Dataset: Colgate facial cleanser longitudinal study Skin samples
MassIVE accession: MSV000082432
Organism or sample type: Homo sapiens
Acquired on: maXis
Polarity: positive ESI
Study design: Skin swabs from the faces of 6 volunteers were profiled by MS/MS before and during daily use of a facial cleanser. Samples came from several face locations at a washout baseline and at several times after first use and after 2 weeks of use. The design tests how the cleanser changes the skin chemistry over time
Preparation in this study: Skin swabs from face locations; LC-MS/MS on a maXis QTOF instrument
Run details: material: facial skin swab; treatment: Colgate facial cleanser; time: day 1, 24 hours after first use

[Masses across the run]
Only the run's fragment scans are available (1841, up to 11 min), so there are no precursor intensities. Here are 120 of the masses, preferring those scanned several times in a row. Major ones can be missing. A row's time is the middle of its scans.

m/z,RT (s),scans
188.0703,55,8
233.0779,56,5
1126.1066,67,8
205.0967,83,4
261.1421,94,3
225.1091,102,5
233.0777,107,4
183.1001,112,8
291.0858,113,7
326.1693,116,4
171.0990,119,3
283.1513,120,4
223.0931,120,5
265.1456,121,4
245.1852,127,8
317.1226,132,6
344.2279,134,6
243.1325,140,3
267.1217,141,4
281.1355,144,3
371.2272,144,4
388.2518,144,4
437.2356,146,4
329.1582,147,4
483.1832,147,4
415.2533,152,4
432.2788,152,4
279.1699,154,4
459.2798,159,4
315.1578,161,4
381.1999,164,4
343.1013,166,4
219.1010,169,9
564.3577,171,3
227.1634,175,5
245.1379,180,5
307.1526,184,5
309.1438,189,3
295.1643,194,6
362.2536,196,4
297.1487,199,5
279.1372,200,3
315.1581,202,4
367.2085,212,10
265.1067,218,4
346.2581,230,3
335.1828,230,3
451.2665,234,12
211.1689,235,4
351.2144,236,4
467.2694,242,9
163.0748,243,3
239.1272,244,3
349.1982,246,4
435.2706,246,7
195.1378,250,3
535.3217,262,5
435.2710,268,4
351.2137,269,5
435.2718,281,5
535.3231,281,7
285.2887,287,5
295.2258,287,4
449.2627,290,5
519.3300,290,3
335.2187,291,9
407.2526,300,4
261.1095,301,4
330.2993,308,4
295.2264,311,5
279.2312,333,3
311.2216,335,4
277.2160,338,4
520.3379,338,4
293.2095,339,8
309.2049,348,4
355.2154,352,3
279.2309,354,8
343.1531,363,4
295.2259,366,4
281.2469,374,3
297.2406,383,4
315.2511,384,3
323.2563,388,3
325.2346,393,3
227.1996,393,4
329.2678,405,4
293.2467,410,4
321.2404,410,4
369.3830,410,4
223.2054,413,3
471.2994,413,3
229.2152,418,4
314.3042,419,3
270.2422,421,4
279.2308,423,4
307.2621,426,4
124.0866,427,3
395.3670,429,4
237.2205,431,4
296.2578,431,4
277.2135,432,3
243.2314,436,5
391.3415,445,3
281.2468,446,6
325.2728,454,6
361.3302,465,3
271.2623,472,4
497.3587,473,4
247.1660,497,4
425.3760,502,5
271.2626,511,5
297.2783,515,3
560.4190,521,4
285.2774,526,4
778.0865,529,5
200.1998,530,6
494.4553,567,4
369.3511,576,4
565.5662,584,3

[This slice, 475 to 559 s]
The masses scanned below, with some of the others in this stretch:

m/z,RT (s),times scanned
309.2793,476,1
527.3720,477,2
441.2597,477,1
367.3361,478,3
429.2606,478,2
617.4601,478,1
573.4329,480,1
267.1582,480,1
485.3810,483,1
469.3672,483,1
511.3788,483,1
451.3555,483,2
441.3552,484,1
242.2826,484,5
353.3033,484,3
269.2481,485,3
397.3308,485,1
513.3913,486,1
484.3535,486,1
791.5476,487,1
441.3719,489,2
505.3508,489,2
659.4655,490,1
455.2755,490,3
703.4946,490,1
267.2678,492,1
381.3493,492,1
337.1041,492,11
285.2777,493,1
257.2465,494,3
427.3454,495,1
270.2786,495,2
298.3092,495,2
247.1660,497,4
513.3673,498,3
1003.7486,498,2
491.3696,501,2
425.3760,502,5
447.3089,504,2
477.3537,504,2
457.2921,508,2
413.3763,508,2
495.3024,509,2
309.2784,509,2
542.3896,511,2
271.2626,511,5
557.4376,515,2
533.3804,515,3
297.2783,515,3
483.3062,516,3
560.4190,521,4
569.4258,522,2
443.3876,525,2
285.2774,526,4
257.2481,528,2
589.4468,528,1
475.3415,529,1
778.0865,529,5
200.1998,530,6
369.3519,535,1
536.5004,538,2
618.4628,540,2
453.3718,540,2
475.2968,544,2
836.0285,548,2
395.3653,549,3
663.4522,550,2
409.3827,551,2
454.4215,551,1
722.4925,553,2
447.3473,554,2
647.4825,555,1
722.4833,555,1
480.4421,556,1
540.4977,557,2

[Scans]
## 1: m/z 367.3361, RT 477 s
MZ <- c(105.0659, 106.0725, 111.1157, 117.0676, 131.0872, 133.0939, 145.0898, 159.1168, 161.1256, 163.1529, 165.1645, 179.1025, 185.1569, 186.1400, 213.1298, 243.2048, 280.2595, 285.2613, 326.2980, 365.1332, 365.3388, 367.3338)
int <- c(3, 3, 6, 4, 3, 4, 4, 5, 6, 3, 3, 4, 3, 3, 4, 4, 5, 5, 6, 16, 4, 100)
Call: The ion is C27H43+. A better scan would help confirm this.

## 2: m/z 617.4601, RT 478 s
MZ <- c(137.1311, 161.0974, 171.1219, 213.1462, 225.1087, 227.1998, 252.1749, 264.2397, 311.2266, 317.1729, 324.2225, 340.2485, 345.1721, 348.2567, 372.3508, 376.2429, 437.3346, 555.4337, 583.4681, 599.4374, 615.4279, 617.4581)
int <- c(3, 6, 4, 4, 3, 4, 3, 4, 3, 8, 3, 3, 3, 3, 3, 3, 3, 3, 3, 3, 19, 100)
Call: Mass differences fit H2S to 583.4681.

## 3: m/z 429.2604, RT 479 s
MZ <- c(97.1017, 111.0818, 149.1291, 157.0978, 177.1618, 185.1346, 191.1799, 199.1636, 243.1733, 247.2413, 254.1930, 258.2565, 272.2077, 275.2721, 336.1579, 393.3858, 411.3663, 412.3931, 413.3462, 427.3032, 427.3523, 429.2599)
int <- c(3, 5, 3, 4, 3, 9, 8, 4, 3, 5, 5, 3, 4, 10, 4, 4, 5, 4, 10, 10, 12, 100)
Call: Fragments with one fitting formula: 97.1017 C7H13+.

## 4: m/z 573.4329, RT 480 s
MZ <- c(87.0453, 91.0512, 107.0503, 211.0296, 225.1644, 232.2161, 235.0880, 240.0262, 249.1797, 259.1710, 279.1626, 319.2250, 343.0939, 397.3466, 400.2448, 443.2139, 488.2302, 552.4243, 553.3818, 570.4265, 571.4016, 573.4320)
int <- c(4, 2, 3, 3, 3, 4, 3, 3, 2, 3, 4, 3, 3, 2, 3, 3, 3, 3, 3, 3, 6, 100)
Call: Ion formula probably C30H62NaO8+. This ion alone may not settle the call.

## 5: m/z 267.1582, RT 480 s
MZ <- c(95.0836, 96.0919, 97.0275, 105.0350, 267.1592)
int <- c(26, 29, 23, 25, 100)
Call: C15H23O4+; most likely C15H22O4 as [M+H]+. No structure assigned. Confidence 0.72.
Chance of each structure for C15H22O4 [M+H]+:
- C=C(C)C(=O)OC1(C)CCC(C)(OC(=O)C(=C)C)C1, p=0.28
- [(3S)-7-hydroxy-3-methoxyheptyl] benzoate, COC(CCCCO)CCOC(=O)c1ccccc1, p=0.07
- C=C(C)C(=O)OCC1CCC(OC(=O)C(=C)C)CC1, p=0.07
- not listed, p=0.58
Fragment ions:
- 97.0275 = C5H5O2+ (loss of C10H18O2)
- 267.1592 = C15H23O4+ precursor

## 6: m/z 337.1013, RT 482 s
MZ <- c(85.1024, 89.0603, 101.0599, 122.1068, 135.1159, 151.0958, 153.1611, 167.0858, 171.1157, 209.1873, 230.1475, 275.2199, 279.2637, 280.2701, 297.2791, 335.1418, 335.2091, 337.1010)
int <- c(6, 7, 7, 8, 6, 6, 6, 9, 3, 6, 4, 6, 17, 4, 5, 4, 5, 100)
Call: Ion formula probably C18H18NaO5+. A better scan would help confirm this.

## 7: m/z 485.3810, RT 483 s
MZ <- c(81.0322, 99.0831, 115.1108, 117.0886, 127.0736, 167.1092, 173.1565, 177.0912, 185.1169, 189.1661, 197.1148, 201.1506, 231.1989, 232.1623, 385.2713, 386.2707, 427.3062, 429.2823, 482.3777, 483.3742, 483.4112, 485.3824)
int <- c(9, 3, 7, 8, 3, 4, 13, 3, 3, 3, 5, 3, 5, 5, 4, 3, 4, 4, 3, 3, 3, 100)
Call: Ion formula probably C26H54NaO6+. This ion alone may not settle the call.

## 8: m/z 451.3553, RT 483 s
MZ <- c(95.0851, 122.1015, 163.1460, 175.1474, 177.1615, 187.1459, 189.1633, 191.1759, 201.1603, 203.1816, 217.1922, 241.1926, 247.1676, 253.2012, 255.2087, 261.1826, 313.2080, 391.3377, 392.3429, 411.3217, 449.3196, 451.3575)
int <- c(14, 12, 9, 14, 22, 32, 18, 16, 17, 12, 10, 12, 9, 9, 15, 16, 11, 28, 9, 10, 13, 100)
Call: The ion is C31H47O2+.

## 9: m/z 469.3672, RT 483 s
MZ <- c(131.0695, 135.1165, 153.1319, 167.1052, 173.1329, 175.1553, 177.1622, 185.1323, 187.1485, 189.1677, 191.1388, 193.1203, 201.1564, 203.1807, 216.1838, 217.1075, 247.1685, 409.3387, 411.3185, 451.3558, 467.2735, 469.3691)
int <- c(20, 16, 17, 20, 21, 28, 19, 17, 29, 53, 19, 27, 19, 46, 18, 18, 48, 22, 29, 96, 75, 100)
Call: The ion is C31H49O3+.

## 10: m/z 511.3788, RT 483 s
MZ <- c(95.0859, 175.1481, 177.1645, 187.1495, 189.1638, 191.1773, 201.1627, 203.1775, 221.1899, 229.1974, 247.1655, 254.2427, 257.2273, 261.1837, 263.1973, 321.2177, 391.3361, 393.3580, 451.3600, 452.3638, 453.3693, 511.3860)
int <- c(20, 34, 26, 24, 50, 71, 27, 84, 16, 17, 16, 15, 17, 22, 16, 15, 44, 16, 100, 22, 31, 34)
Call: The ion is C33H51O4+. Confidence 0.98. Likely class: Prenol lipids.
Fragment ions:
- 95.0859 = C7H11+
- 175.1481 = C13H19+
- 177.1645 = C13H21+
- 189.1638 = C14H21+
- 191.1773 = C14H23+
- 201.1627 = C15H21+
- 203.1775 = C15H23+
- 221.1899 = C15H25O+
- 257.2273 = C19H29+
- 261.1837 = C17H25O2+
- 321.2177 = C23H29O+ (loss of C10H22O3)
- 391.3361 = C29H43+ (loss of C4H8O4)
- 453.3693 = C31H49O2+ (loss of C2H2O2)

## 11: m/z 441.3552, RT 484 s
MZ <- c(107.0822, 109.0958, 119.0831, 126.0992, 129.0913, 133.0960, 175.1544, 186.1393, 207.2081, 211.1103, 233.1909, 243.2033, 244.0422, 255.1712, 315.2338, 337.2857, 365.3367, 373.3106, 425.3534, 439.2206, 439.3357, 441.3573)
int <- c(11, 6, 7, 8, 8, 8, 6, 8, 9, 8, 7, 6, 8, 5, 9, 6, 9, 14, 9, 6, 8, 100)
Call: Ion formula probably C24H50NaO5+. This ion alone may not settle the call.

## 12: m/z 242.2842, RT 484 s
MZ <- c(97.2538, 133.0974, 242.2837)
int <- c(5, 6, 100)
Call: The ion is C16H36N+. A better scan would help confirm this.

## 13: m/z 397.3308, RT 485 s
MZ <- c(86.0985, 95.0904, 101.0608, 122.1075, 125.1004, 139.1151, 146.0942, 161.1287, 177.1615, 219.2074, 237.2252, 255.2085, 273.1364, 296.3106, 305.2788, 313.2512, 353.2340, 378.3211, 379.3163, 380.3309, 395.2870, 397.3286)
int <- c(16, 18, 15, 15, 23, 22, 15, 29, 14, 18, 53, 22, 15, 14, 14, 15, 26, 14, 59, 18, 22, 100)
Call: Ion formula probably C24H45O4+. Much of the strong signal is not assigned to this ion.

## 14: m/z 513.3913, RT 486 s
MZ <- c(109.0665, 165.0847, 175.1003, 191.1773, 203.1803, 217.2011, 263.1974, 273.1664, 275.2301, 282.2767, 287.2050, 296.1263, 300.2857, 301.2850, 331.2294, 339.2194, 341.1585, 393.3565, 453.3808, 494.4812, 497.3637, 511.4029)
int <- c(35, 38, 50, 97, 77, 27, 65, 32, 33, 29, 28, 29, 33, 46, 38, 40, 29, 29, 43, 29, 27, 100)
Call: The ion is C33H53O4+. A better scan would help confirm this. Much of the strong signal is not assigned to this ion.

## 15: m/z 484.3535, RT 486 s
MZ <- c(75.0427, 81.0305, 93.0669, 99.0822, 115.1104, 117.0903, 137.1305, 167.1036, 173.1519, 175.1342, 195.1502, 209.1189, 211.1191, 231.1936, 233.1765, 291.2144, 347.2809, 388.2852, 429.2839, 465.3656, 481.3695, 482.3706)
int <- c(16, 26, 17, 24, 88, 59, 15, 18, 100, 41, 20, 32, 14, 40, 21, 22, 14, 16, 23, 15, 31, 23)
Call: Fragments with one fitting formula: 75.0427 C3H7O2+.

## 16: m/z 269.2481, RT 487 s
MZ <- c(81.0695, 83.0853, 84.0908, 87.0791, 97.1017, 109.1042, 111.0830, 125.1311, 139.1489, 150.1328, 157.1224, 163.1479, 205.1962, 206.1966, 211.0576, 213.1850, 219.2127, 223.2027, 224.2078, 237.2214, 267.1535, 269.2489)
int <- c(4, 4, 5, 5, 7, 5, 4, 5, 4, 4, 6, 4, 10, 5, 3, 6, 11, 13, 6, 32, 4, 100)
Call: Ion formula probably C17H33O2+.

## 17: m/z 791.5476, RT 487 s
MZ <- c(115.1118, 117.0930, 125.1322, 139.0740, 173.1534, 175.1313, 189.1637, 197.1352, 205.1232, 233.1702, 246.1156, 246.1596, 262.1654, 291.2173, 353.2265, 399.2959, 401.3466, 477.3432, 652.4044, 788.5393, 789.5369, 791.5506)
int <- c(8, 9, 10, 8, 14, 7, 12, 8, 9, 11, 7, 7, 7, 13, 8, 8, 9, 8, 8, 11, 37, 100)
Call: Ion formula probably C40H80NaO13+. This ion alone may not settle the call.

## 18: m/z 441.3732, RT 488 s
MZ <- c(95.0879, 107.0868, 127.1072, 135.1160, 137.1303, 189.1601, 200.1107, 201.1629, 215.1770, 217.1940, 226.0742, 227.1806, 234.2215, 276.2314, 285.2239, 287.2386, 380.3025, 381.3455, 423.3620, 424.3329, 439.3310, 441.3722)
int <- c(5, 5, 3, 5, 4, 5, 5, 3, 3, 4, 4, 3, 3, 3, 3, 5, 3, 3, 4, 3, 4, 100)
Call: The ion is C30H49O2+. A better scan would help confirm this.

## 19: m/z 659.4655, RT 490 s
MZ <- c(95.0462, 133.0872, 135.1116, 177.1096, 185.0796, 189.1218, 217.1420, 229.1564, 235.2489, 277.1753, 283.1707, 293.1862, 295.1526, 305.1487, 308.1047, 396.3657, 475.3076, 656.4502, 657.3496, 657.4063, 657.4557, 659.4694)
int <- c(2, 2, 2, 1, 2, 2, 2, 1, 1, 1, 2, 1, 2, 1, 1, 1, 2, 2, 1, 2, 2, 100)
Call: Ion formula probably C34H68NaO10+. This ion alone may not settle the call.

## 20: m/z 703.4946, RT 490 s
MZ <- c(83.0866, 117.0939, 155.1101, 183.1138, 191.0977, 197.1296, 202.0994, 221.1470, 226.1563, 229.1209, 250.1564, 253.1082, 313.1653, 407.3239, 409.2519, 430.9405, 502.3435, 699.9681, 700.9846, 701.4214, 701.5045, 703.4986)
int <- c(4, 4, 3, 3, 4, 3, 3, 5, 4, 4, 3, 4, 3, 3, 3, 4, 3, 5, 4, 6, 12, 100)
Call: The ion is C36H72NaO11+. This ion alone may not settle the call.

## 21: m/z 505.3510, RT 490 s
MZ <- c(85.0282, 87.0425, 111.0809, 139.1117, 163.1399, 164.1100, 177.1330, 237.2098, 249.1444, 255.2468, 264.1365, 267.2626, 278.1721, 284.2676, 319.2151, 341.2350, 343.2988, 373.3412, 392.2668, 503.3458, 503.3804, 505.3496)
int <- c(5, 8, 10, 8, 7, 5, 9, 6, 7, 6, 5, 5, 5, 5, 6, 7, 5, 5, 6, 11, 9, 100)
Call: Ion formula probably C30H49O6+. A better scan would help confirm this.

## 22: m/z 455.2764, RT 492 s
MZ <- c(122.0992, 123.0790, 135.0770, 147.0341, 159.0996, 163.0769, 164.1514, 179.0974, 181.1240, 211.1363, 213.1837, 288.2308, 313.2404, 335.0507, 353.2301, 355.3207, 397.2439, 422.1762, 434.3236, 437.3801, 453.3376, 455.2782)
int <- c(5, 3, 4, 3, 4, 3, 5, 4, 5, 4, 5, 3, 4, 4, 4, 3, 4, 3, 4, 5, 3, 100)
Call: Ion formula probably C26H40NaO5+. This ion alone may not settle the call.

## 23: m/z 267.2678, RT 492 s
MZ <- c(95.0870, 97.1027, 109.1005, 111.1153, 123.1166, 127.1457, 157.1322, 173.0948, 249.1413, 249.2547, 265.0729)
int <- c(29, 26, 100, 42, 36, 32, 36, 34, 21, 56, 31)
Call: The ion is C18H35O+.

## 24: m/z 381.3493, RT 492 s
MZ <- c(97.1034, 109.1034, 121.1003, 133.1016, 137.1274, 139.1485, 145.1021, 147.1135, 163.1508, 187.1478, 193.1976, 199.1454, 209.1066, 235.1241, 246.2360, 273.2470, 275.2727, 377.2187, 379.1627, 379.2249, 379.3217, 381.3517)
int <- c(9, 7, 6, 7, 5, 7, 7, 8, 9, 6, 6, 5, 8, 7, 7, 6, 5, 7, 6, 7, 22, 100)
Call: Ion formula probably C28H45+. A better scan would help confirm this.

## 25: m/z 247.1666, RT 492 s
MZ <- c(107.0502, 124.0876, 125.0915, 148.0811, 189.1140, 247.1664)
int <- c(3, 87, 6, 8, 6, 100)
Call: Ion formula probably C12H19N6+. Confidence 0.74.
Fragment ions:
- 124.0876 = C6H10N3+ (loss of C6H9N3)
- 189.1140 = C10H13N4+ (loss of C2H6N2)
- 247.1664 = C12H19N6+ precursor

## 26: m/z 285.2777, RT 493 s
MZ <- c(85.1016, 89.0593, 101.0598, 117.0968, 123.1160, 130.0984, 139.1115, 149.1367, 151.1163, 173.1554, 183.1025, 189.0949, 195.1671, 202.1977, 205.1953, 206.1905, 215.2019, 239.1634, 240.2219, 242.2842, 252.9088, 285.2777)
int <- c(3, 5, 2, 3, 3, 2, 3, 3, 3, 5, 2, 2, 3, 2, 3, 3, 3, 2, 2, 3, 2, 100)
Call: Ion formula probably C18H37O2+.

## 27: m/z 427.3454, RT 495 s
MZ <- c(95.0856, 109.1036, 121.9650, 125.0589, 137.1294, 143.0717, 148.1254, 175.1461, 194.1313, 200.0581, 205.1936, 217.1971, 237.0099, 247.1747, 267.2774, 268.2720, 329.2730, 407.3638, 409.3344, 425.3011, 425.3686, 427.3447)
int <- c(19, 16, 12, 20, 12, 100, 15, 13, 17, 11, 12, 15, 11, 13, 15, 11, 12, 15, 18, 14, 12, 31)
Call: Mass differences fit H2O to 409.3344. Fragments with one fitting formula: 95.0856 C7H11+.

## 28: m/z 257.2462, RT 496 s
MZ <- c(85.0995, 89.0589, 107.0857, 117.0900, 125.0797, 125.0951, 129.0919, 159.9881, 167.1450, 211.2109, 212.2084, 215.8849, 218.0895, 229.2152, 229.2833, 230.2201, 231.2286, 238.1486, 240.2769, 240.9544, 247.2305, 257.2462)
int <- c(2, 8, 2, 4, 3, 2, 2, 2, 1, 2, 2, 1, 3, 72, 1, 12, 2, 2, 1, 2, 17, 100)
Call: Tentatively Ethyl myristate, CCCCCCCCCCCCCC(=O)OCC or a related isomer (C16H32O2, [M+H]+). Confidence 0.68. Likely class: Fatty Acyls.
Fragment ions:
- 117.0900 = C6H13O2+ (loss of C10H20)
- 229.2152 = C14H29O2+ (loss of C2H4)
- 257.2462 = C16H33O2+ precursor

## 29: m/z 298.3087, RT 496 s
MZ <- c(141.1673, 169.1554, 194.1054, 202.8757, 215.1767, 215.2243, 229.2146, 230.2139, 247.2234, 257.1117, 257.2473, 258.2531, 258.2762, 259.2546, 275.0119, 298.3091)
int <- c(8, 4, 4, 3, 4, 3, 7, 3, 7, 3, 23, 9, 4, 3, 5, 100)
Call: Ion formula probably C19H40NO+. A better scan would help confirm this.

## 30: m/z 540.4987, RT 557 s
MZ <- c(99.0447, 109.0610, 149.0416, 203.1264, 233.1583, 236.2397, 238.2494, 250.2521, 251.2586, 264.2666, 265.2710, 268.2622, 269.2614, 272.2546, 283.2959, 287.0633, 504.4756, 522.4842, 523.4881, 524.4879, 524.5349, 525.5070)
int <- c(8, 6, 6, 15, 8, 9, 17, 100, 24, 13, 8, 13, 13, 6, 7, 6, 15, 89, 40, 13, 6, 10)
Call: The ion is C33H66NO4+. Confidence 1.00.
Fragment ions:
- 99.0447 = C5H7O2+
- 203.1264 = C10H19O4+
- 250.2521 = C17H32N+
- 264.2666 = C18H34N+
- 268.2622 = C17H34NO+
- 504.4756 = C33H62NO2+ (loss of 2 H2O)
- 522.4842 = C33H64NO3+ (loss of H2O)

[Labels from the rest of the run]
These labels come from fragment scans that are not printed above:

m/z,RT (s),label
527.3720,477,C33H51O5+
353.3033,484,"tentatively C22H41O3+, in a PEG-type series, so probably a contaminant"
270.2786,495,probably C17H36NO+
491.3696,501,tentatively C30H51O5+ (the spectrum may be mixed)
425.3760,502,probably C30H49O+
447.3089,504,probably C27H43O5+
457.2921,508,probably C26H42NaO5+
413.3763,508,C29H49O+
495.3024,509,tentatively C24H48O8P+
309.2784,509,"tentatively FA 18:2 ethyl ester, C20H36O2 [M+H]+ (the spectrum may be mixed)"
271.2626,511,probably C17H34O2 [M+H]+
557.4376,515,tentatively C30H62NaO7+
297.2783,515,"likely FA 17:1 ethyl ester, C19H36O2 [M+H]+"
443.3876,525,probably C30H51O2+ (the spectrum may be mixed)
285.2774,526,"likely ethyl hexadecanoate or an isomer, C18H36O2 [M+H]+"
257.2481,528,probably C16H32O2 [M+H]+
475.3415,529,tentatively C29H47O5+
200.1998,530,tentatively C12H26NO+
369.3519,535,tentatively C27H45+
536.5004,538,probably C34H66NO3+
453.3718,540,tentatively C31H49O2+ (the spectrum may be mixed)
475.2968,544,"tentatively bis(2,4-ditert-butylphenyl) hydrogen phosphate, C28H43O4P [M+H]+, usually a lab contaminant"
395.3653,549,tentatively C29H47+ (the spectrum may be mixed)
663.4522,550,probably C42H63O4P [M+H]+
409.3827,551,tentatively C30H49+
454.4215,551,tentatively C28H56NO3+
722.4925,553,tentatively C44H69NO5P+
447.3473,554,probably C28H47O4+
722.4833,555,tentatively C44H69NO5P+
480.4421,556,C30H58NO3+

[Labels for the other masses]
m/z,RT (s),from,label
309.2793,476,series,"probably a PEG-type polymer or detergent, one of a series with steps of C2H4O"
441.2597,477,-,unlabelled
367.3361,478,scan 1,probably C27H43+
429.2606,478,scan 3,unlabelled
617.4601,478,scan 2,unlabelled
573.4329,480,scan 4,tentatively C30H62NaO8+
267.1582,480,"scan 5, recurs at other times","probably C15H22O4 [M+H]+ (perhaps background, or a peak's tail)"
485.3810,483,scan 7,"tentatively C26H54NaO6+, in a PEG-type series, so probably a contaminant"
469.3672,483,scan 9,probably C31H49O3+
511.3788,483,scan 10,C33H51O4+
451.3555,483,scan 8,probably C31H47O2+
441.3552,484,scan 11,"tentatively C24H50NaO5+, in a PEG-type series, so probably a contaminant"
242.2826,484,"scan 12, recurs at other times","probably C16H36N+ (perhaps background, or a peak's tail)"
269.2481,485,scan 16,tentatively C17H33O2+
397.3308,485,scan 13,"tentatively C24H45O4+ (the spectrum may be mixed), in a PEG-type series, so probably a contaminant"
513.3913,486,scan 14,probably C33H53O4+ (the spectrum may be mixed)
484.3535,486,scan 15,unlabelled
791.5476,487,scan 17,tentatively C40H80NaO13+
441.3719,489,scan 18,probably C30H49O2+
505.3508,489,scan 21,tentatively C30H49O6+
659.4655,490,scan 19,tentatively C34H68NaO10+
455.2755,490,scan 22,tentatively C26H40NaO5+
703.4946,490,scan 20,probably C36H72NaO11+
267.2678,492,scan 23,probably C18H35O+
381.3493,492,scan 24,tentatively C28H45+
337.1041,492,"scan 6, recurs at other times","tentatively C18H18NaO5+ (perhaps background, or a peak's tail)"
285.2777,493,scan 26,tentatively C18H37O2+
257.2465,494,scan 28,"tentatively Ethyl myristate or an isomer, C16H32O2 [M+H]+"
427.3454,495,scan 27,unlabelled
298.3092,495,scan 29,tentatively C19H40NO+
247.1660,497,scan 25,tentatively C12H19N6+
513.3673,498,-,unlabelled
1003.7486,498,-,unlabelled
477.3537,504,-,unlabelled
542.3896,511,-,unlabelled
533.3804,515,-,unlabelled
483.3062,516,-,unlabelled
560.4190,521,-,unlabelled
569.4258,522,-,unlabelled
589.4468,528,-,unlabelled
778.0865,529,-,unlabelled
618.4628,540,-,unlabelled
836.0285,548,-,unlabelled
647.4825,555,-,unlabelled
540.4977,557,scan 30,C33H66NO4+